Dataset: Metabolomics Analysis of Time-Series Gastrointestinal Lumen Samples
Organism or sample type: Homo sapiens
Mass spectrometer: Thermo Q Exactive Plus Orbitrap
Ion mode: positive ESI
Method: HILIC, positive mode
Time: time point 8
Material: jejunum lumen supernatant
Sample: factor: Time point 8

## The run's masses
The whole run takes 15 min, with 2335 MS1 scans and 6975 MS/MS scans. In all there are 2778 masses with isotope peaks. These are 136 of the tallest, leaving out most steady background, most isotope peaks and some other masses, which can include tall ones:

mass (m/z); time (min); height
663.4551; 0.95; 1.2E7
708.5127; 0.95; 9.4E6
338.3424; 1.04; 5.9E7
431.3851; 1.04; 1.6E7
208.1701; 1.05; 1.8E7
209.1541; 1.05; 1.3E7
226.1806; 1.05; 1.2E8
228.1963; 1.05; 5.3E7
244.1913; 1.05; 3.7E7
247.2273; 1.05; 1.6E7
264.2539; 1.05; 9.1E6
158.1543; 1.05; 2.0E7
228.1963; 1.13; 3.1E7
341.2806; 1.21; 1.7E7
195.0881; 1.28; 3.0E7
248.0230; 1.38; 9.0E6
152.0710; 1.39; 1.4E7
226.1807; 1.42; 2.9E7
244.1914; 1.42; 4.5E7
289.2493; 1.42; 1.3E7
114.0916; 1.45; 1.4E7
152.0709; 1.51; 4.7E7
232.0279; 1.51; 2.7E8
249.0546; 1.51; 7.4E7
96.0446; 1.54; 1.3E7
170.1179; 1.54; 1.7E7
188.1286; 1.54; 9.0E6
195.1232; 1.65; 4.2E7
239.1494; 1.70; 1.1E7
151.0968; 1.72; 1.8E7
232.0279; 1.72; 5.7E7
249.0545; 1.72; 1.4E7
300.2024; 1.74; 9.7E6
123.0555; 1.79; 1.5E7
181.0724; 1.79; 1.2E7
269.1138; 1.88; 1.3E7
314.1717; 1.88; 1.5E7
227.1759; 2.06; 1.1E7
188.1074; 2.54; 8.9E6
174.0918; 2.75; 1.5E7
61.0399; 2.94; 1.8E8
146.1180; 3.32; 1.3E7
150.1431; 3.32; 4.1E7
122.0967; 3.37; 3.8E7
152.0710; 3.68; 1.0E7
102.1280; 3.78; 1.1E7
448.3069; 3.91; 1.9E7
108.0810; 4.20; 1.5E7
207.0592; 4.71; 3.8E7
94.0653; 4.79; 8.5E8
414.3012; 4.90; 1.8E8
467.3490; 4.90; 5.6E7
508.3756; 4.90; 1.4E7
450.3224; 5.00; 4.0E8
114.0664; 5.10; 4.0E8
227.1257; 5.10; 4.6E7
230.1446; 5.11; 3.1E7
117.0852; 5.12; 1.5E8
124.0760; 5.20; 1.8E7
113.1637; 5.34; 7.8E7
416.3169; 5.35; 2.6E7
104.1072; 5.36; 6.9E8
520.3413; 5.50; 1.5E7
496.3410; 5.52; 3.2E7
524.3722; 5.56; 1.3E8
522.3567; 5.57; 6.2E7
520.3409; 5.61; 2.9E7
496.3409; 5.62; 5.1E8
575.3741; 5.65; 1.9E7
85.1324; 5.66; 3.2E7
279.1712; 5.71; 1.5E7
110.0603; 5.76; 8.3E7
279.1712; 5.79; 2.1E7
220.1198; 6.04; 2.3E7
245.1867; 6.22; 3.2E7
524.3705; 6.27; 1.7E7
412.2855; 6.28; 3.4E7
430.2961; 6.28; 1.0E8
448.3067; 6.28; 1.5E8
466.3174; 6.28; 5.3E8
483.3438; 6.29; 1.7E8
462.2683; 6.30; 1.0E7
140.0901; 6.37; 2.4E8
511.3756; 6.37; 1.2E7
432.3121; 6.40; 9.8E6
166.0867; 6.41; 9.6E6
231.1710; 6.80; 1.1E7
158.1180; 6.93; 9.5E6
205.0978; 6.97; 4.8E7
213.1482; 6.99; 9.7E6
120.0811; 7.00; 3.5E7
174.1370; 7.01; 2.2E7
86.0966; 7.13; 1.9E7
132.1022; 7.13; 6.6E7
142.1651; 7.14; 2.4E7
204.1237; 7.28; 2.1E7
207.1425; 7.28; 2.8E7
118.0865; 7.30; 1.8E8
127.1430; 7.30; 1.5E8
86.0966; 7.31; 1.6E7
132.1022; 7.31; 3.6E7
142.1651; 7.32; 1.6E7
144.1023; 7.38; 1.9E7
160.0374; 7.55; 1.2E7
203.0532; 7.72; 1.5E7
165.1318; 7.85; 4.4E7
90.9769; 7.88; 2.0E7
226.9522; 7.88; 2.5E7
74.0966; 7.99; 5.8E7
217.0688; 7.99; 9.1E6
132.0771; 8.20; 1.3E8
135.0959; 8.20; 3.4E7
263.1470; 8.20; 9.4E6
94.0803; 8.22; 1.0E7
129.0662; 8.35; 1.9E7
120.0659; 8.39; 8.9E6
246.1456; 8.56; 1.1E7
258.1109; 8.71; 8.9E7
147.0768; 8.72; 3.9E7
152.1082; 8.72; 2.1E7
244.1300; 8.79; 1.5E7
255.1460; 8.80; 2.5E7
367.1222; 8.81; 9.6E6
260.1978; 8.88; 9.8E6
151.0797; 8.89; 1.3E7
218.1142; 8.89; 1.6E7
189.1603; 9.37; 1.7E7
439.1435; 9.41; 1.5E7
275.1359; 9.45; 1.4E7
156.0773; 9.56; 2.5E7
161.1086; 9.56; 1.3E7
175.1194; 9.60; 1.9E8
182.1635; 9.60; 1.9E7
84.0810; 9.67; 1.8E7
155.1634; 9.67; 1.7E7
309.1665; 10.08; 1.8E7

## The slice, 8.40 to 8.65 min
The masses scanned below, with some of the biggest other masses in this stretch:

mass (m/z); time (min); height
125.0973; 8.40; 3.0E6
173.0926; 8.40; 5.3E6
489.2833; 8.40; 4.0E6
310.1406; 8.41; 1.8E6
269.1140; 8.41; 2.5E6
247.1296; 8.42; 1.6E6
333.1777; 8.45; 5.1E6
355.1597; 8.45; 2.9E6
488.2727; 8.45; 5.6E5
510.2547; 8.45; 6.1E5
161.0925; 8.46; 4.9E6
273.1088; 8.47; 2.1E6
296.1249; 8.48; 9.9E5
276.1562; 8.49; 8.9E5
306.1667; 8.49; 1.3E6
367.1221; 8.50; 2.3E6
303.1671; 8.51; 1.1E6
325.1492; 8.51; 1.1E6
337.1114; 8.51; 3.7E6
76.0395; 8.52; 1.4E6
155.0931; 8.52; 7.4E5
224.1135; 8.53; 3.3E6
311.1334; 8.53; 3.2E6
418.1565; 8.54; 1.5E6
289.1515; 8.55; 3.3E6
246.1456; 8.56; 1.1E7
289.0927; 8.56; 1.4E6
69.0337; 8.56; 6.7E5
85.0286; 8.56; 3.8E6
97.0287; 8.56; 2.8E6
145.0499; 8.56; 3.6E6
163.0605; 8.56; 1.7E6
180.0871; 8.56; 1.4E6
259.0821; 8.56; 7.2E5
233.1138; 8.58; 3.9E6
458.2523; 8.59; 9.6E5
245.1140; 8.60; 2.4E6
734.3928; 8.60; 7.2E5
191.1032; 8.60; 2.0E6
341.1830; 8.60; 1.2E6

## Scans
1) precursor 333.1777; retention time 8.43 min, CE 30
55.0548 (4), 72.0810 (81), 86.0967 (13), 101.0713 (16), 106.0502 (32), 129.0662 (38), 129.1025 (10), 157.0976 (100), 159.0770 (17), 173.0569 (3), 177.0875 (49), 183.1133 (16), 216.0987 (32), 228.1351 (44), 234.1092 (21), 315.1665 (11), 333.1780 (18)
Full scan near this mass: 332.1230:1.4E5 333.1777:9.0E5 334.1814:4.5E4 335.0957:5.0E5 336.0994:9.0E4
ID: C13H25N4O6+; most likely C13H24N4O6 as [M+H]+. No structure assigned. (p = 1.00). Class: Polypeptides.
Candidates for C13H24N4O6 [M+H]+, with the chance of each:
- CC(NC(=O)CNC(=O)C(N)C(C)C)C(=O)NC(CO)C(=O)O (in silico) 0.22
- not listed 0.78
Peak formulas, by exact mass:
- 333.1780 = precursor
- 315.1665 = C13H23N4O5+ (H2O lost)
- 234.1092 = C8H16N3O5+ (C5H9NO lost)
- 228.1351 = C10H18N3O3+ (C3H7NO3 lost)
- 216.0987 = C8H14N3O4+ (C5H11NO2 lost)
- 183.1133 = C9H15N2O2+ (C4H10N2O4 lost)
- 177.0875 = C6H13N2O4+ (C7H12N2O2 lost)
- 159.0770 = C6H11N2O3+ (C7H14N2O3 lost)
- 157.0976 = C7H13N2O2+ (C6H12N2O4 lost)
- 129.1025 = C6H13N2O+
- 129.0662 = C5H9N2O2+
- 106.0502 = C3H8NO3+
- 101.0713 = C4H9N2O+
- 86.0967 = C5H12N+
- 72.0810 = C4H10N+

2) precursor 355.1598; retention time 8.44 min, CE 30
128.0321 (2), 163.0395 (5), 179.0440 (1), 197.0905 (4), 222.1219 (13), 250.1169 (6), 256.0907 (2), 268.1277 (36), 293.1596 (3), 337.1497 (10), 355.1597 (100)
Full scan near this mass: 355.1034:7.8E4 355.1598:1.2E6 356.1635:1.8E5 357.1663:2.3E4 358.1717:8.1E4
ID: Appears at about the same time as scan 1, and together they fit one molecule, C13H24N4O6, as [M+H]+ there and [M+Na]+ here. The ion is then C13H24N4NaO6+.
Candidates for C13H24N4O6 [M+Na]+, with the chance of each:
- CC(NC(=O)CNC(=O)C(N)C(C)C)C(=O)NC(CO)C(=O)O (in silico) 0.13
- not listed 0.87
Peak formulas, by exact mass:
- 355.1597 = precursor
- 337.1497 = C13H22N4NaO5+ (H2O lost)
- 293.1596 = C12H22N4NaO3+ (CH2O3 lost)
- 268.1277 = C10H19N3NaO4+ (C3H5NO2 lost)
- 256.0907 = C8H15N3NaO5+ (C5H9NO lost)
- 250.1169 = C10H17N3NaO3+ (C3H7NO3 lost)
- 222.1219 = C9H17N3NaO2+ (C4H7NO4 lost)
- 197.0905 = C7H14N2NaO3+ (C6H10N2O3 lost)
- 163.0395 = C9H7O3+
- 128.0321 = C3H7NNaO3+

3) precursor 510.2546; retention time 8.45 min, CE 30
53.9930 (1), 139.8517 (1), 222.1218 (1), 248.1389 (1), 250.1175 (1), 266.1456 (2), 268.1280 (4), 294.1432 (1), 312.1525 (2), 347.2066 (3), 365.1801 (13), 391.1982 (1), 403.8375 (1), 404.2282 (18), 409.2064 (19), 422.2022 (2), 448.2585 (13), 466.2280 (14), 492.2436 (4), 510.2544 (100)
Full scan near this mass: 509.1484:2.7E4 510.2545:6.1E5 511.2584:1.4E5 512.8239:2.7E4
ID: C21H37N5NaO8+; most likely C21H37N5O8 as [M+Na]+. No structure assigned. (p = 0.99).
Peak formulas, by exact mass:
- 510.2544 = precursor
- 492.2436 = C21H35N5NaO7+ (H2O lost)
- 466.2280 = C19H33N5NaO7+ (C2H4O lost)
- 422.2022 = C17H29N5NaO6+ (C4H8O2 lost)
- 409.2064 = C17H30N4NaO6+ (C4H7NO2 lost)
- 391.1982 = C19H27N4O5+
- 365.1801 = C15H26N4NaO5+ (C6H11NO3 lost)
- 312.1525 = C9H22N5O7+ (C12H15NaO lost)
- 294.1432 = C12H21N3NaO4+
- 268.1280 = C10H19N3NaO4+
- 266.1456 = C8H20N5O5+
- 250.1175 = C10H17N3NaO3+
- 222.1218 = C9H17N3NaO2+

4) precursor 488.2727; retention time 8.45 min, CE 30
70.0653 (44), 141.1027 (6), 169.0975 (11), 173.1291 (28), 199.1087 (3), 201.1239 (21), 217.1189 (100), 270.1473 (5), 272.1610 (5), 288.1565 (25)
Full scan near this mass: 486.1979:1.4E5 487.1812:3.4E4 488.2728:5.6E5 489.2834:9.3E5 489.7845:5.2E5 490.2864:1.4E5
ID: Appears at about the same time as scan 3, and the two masses fit one molecule, C21H37N5O8, as [M+Na]+ there and [M+H]+ here. So this ion is probably C21H38N5O8+.
Peak formulas, by exact mass:
- 288.1565 = C12H22N3O5+
- 272.1610 = C12H22N3O4+
- 217.1189 = C9H17N2O4+
- 201.1239 = C9H17N2O3+
- 173.1291 = C8H17N2O2+
- 169.0975 = C8H13N2O2+
- 141.1027 = C7H13N2O+
- 70.0653 = C4H8N+

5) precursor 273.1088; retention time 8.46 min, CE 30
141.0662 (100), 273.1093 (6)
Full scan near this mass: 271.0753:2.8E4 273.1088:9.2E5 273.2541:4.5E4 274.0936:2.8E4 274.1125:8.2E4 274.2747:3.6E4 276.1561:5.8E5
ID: The ion is C11H17N2O6+. (p = 0.95).
Peak formulas, by exact mass:
- 273.1093 = precursor
- 141.0662 = C6H9N2O2+ (C5H8O4 lost)

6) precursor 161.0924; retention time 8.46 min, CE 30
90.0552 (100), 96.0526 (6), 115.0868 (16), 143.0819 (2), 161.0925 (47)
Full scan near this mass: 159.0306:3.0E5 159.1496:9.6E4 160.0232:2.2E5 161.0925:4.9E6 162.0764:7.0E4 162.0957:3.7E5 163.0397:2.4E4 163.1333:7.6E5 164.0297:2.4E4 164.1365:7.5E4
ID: [M+H]+ of alanyl-L-alanine (C6H12N2O3); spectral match. CC(N)C(O)=NC(C)C(=O)O.
Peak formulas, by exact mass:
- 161.0925 = precursor
- 143.0819 = C6H11N2O2+ (H2O lost)
- 115.0868 = C5H11N2O+ (CH2O2 lost)
- 90.0552 = C3H8NO2+ (C3H5NO lost)

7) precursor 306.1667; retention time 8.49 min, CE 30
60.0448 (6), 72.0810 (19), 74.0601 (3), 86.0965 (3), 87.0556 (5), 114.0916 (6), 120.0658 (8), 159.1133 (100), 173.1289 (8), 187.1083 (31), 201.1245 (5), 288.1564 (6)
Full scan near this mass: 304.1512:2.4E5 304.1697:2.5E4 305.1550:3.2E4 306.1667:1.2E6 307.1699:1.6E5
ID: C12H24N3O6+; most likely C12H23N3O6 as [M+H]+. No structure assigned. (p = 1.00). Class: Carboxylic acids and derivatives.
Candidates for C12H23N3O6 [M+H]+, with the chance of each:
- Ser-Val-Thr, CC(C)C(NC(=O)C(N)CO)C(=O)NC(C(=O)O)C(C)O 0.25
- not listed 0.75
Peak formulas, by exact mass:
- 288.1564 = C12H22N3O5+ (H2O lost)
- 201.1245 = C9H17N2O3+ (C3H7NO3 lost)
- 187.1083 = C8H15N2O3+ (C4H9NO3 lost)
- 173.1289 = C8H17N2O2+ (C4H7NO4 lost)
- 159.1133 = C7H15N2O2+ (C5H9NO4 lost)
- 120.0658 = C4H10NO3+ (C8H14N2O3 lost)
- 114.0916 = C6H12NO+ (C6H12N2O5 lost)
- 87.0556 = C3H7N2O+
- 72.0810 = C4H10N+
- 60.0448 = C2H6NO+

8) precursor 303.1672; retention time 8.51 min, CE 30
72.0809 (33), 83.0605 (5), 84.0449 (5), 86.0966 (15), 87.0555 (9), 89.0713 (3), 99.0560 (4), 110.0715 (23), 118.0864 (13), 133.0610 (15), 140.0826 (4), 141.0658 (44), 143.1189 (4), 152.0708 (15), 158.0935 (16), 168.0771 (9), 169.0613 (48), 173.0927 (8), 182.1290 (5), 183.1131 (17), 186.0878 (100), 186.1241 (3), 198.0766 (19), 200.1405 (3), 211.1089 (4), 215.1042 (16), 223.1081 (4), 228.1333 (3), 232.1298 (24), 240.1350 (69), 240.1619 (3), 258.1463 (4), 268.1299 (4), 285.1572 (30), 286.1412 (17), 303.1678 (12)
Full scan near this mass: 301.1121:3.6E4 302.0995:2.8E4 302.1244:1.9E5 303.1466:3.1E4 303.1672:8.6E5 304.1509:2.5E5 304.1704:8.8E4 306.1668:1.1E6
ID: C12H23N4O5+; most likely C12H22N4O5 as [M+H]+. No structure assigned. (p = 0.99).
Peak formulas, by exact mass:
- 303.1678 = precursor
- 286.1412 = C12H20N3O5+ (NH3 lost)
- 285.1572 = C12H21N4O4+ (H2O lost)
- 268.1299 = C12H18N3O4+ (H2O + NH3 lost)
- 258.1463 = C11H20N3O4+ (CH3NO lost)
- 240.1350 = C11H18N3O3+ (CH5NO2 lost)
- 232.1298 = C9H18N3O4+ (C3H5NO lost)
- 223.1081 = C11H15N2O3+
- 215.1042 = C9H15N2O4+ (C3H8N2O lost)
- 198.0766 = C9H12NO4+ (C3H11N3O lost)
- 186.0878 = C7H12N3O3+ (C5H11NO2 lost)
- 183.1131 = C9H15N2O2+ (C3H8N2O3 lost)
- 182.1290 = C9H16N3O+ (C3H7NO4 lost)
- 173.0927 = C7H13N2O3+ (C5H10N2O2 lost)
- 169.0613 = C7H9N2O3+ (C5H14N2O2 lost)
- 168.0771 = C7H10N3O2+ (C5H13NO3 lost)
- 158.0935 = C6H12N3O2+ (C6H11NO3 lost)
- 152.0708 = C8H10NO2+ (C4H13N3O3 lost)
- 143.1189 = C7H15N2O+ (C5H8N2O4 lost)
- 141.0658 = C6H9N2O2+ (C6H14N2O3 lost)
- 140.0826 = C6H10N3O+ (C6H13NO4 lost)
- 133.0610 = C4H9N2O3+ (C8H14N2O2 lost)
- 118.0864 = C5H12NO2+ (C7H11N3O3 lost)
- 110.0715 = C5H8N3+ (C7H15NO5 lost)
- 99.0560 = C4H7N2O+
- 87.0555 = C3H7N2O+
- 86.0966 = C5H12N+
- 84.0449 = C4H6NO+
- 83.0605 = C4H7N2+
- 72.0809 = C4H10N+

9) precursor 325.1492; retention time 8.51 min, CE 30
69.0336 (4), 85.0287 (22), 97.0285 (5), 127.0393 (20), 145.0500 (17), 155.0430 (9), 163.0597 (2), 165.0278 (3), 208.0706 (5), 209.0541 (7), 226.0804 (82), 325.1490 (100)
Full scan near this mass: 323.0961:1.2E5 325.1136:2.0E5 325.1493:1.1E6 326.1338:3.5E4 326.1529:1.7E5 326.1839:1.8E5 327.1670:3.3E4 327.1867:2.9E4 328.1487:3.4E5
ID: Comes out with scan 8, and the two masses fit one molecule, C12H22N4O5, as [M+H]+ there and [M+Na]+ here. The ion is then C12H22N4NaO5+.
Peak formulas, by exact mass:
- 325.1490 = precursor
- 226.0804 = C7H13N3NaO4+ (C5H9NO lost)
- 209.0541 = C7H10N2NaO4+ (C5H12N2O lost)
- 208.0706 = C7H11N3NaO3+ (C5H11NO2 lost)
- 155.0430 = C4H8N2NaO3+ (C8H14N2O2 lost)
- 145.0500 = C6H9O4+ (C6H13N4NaO lost)
- 127.0393 = C6H7O3+ (C6H15N4NaO2 lost)
- 97.0285 = C5H5O2+
- 85.0287 = C4H5O2+
- 69.0336 = C4H5O+

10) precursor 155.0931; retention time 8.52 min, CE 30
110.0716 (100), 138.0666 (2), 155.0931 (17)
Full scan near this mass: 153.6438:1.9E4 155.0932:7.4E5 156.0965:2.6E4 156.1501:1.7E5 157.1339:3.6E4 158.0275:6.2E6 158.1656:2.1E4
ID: C6H11N4O+; most likely C6H10N4O as [M+H]+. No structure assigned. (p = 1.00).
Candidates for C6H10N4O [M+H]+, with the chance of each:
- 2-amino-3-(1H-imidazol-5-yl)propanimidic acid, N=C(O)C(N)Cc1cnc[nH]1 0.41
- not listed 0.59
Peak formulas, by exact mass:
- 155.0931 = precursor
- 110.0716 = C5H8N3+ (CH3NO lost)

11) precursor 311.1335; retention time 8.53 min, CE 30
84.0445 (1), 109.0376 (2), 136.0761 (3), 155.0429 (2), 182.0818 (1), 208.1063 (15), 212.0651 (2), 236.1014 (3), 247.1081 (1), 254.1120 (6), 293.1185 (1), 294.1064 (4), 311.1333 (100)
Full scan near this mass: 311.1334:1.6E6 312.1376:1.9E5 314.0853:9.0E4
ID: C11H20N4NaO5+; most likely C11H20N4O5 as [M+Na]+. No structure assigned. (p = 1.00).
Candidates for C11H20N4O5 [M+Na]+, with the chance of each:
- Val-Asn-Gly, CC(C)C(N)C(=O)NC(CC(N)=O)C(=O)NCC(=O)O 0.35
- not listed 0.65
Peak formulas, by exact mass:
- 311.1333 = precursor
- 294.1064 = C11H17N3NaO5+ (NH3 lost)
- 254.1120 = C9H17N3NaO4+ (C2H3NO lost)
- 236.1014 = C9H15N3NaO3+ (C2H5NO2 lost)
- 212.0651 = C6H11N3NaO4+ (C5H9NO lost)
- 208.1063 = C8H15N3NaO2+ (C3H5NO3 lost)
- 182.0818 = C9H12NO3+ (C2H8N3NaO2 lost)
- 155.0429 = C4H8N2NaO3+ (C7H12N2O2 lost)
- 136.0761 = C8H10NO+ (C3H10N3NaO4 lost)
- 109.0376 = C3H6N2NaO+

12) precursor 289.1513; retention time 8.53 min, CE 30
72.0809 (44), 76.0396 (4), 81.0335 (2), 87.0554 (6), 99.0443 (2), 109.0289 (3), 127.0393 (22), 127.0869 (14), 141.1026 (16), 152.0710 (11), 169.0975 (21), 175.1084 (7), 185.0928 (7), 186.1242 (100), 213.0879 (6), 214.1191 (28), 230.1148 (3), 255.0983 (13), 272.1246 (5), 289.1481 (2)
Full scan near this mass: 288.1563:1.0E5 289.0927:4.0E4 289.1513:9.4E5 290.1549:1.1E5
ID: Comes out with scan 11, and together they fit one molecule, C11H20N4O5, as [M+Na]+ there and [M+H]+ here. That would make the ion C11H21N4O5+.
Candidates for C11H20N4O5 [M+H]+, with the chance of each:
- Asn-Val-Gly, CC(C)C(NC(=O)C(N)CC(N)=O)C(=O)NCC(=O)O 0.18
- not listed 0.82
Peak formulas, by exact mass:
- 289.1481 = precursor
- 272.1246 = C11H18N3O5+ (NH3 lost)
- 214.1191 = C9H16N3O3+ (C2H5NO2 lost)
- 213.0879 = C9H13N2O4+ (C2H8N2O lost)
- 186.1242 = C8H16N3O2+ (C3H5NO3 lost)
- 185.0928 = C8H13N2O3+ (C3H8N2O2 lost)
- 175.1084 = C7H15N2O3+ (C4H6N2O2 lost)
- 169.0975 = C8H13N2O2+ (C3H8N2O3 lost)
- 152.0710 = C8H10NO2+ (C3H11N3O3 lost)
- 141.1026 = C7H13N2O+ (C4H8N2O4 lost)
- 127.0869 = C6H11N2O+ (C5H10N2O4 lost)
- 127.0393 = C6H7O3+ (C5H14N4O2 lost)
- 87.0554 = C3H7N2O+
- 76.0396 = C2H6NO2+
- 72.0809 = C4H10N+

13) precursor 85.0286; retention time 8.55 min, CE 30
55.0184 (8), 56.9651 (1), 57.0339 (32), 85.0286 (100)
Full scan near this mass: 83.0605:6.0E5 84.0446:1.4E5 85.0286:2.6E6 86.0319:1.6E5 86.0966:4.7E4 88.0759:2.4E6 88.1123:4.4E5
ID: The ion is C4H5O2+. (p = 0.99).
Peak formulas, by exact mass:
- 85.0286 = precursor
- 57.0339 = C3H5O+ (CO lost)
- 55.0184 = C3H3O+ (CH2O lost)

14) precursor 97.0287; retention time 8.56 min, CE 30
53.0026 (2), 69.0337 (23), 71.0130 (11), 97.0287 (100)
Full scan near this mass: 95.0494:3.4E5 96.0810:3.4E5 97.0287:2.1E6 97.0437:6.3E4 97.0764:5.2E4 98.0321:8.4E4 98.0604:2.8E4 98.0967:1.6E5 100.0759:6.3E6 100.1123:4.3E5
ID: C5H5O2+; most likely C5H4O2 as [M+H]+. No structure assigned. (p = 0.87).
Candidates for C5H4O2 [M+H]+, with the chance of each:
- 4-Pyrone, O=c1ccocc1 0.14
- 2,5-dioxabicyclo[4.1.0]hepta-1(6),3-diene, C1=COC2=C(C2)O1 0.05
- not listed 0.81
Peak formulas, by exact mass:
- 97.0287 = precursor
- 71.0130 = C3H3O2+ (C2H2 lost)
- 69.0337 = C4H5O+ (CO lost)
- 53.0026 = C3HO+ (C2H4O lost)

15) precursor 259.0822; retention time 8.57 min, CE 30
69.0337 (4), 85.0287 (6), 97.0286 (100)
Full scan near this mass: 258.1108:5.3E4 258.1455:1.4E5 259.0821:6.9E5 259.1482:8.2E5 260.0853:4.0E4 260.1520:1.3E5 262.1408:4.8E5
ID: The ion is C11H15O7+. (p = 1.00).
Peak formulas, by exact mass:
- 97.0286 = C5H5O2+ (C6H10O5 lost)
- 85.0287 = C4H5O2+ (C7H10O5 lost)

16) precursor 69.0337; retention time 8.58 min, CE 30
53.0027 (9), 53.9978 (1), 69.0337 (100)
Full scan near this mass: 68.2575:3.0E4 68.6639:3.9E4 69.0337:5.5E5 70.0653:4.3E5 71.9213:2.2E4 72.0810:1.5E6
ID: Elutes with scan 14, whose fragments include this mass, so it may be a piece broken off in the ion source. Without that clue: Ion formula probably C4H5O+. May be an in-source fragment. (p = 0.89).
Peak formulas, by exact mass:
- 69.0337 = precursor
- 53.0027 = C3HO+ (CH4 lost)

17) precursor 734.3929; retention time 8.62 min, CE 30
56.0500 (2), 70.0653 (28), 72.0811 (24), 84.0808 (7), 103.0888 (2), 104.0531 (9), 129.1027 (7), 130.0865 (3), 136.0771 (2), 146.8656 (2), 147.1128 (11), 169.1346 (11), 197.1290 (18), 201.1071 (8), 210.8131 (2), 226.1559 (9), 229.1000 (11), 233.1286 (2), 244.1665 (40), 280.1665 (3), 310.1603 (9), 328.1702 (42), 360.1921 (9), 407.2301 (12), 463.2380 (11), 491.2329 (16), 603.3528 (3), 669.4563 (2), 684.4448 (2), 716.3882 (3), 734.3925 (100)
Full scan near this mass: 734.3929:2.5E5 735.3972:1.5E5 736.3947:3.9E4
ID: C35H56N7O8S+; most likely C35H55N7O8S as [M+H]+. No structure assigned. (p = 0.99). Class: Polypeptides.
Candidates for C35H55N7O8S [M+H]+, with the chance of each:
- CSCCC(N)C(=O)N1CCCC1C(=O)NC(C(=O)NC(Cc1ccc(O)cc1)C(=O)N1CCCC1C(=O)NC(CCCCN)C(=O)O)C(C)C (in silico) 0.14
- not listed 0.86
Peak formulas, by exact mass:
- 734.3925 = precursor
- 491.2329 = C24H35N4O5S+
- 407.2301 = C20H31N4O5+
- 310.1603 = C23H20N+
- 280.1665 = C14H22N3O3+
- 244.1665 = C11H22N3O3+
- 233.1286 = C13H17N2O2+
- 229.1000 = C8H15N5OS+•
- 226.1559 = C11H20N3O2+
- 197.1290 = C10H17N2O2+
- 169.1346 = C9H17N2O+
- 147.1128 = C6H15N2O2+
- 130.0865 = C6H12NO2+
- 129.1027 = C6H13N2O+
- 104.0531 = C4H10NS+
- 84.0808 = C5H10N+
- 72.0811 = C4H10N+
- 70.0653 = C4H8N+
- 56.0500 = C3H6N+

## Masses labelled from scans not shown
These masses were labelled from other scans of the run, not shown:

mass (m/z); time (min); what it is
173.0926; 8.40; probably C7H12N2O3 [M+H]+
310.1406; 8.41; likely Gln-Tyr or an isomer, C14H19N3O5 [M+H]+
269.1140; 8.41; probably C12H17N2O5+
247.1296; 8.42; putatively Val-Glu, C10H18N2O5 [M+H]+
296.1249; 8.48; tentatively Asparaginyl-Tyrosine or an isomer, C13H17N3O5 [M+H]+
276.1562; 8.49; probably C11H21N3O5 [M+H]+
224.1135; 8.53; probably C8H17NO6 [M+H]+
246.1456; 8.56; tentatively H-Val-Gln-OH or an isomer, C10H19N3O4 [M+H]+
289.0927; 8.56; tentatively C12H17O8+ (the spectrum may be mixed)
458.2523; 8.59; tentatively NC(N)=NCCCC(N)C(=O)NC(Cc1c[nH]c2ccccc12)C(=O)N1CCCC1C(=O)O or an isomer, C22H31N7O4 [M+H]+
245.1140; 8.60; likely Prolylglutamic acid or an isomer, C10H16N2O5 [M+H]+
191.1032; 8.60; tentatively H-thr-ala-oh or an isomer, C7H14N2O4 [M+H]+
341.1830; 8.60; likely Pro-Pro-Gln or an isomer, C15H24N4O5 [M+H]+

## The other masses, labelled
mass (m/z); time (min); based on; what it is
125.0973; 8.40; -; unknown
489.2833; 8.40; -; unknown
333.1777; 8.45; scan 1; probably C13H24N4O6 [M+H]+
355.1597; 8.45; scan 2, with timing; probably [M+Na]+ of the molecule that gives 333.1777 (C13H24N4O6)
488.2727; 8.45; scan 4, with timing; probably [M+H]+ of the molecule that gives 510.2547 (C21H37N5O8)
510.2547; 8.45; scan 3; probably C21H37N5O8 [M+Na]+
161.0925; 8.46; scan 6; putatively alanyl-L-alanine, C6H12N2O3 [M+H]+
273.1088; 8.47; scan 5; C11H17N2O6+
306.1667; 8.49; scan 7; probably C12H23N3O6 [M+H]+
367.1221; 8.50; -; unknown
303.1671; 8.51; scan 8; probably C12H22N4O5 [M+H]+
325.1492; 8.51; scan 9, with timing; probably [M+Na]+ of the molecule that gives 303.1671 (C12H22N4O5)
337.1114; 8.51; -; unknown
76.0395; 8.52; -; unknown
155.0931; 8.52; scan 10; probably C6H10N4O [M+H]+
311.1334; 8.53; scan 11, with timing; probably [M+Na]+ of the molecule that gives 289.1515 (C11H20N4O5)
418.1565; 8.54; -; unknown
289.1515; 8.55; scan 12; probably C11H20N4O5 [M+H]+
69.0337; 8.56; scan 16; tentatively C4H5O+
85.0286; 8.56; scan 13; C4H5O2+
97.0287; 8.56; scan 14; probably C5H4O2 [M+H]+
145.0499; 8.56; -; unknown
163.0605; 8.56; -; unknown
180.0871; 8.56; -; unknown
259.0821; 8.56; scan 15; C11H15O7+
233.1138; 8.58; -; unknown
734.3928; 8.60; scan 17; probably C35H55N7O8S [M+H]+

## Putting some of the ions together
- At 8.45 min, 2 masses probably come from one molecule, C13H24N4O6: 333.1777 [M+H]+ and 355.1597 [M+Na]+.
- At 8.45 min, 2 masses probably come from one molecule, C21H37N5O8: 510.2547 [M+Na]+ and 488.2727 [M+H]+.
- At 8.51 min, 2 masses probably come from one molecule, C12H22N4O5: 303.1671 [M+H]+ and 325.1492 [M+Na]+.
- At 8.55 min, 2 masses probably come from one molecule, C11H20N4O5: 289.1515 [M+H]+ and 311.1334 [M+Na]+.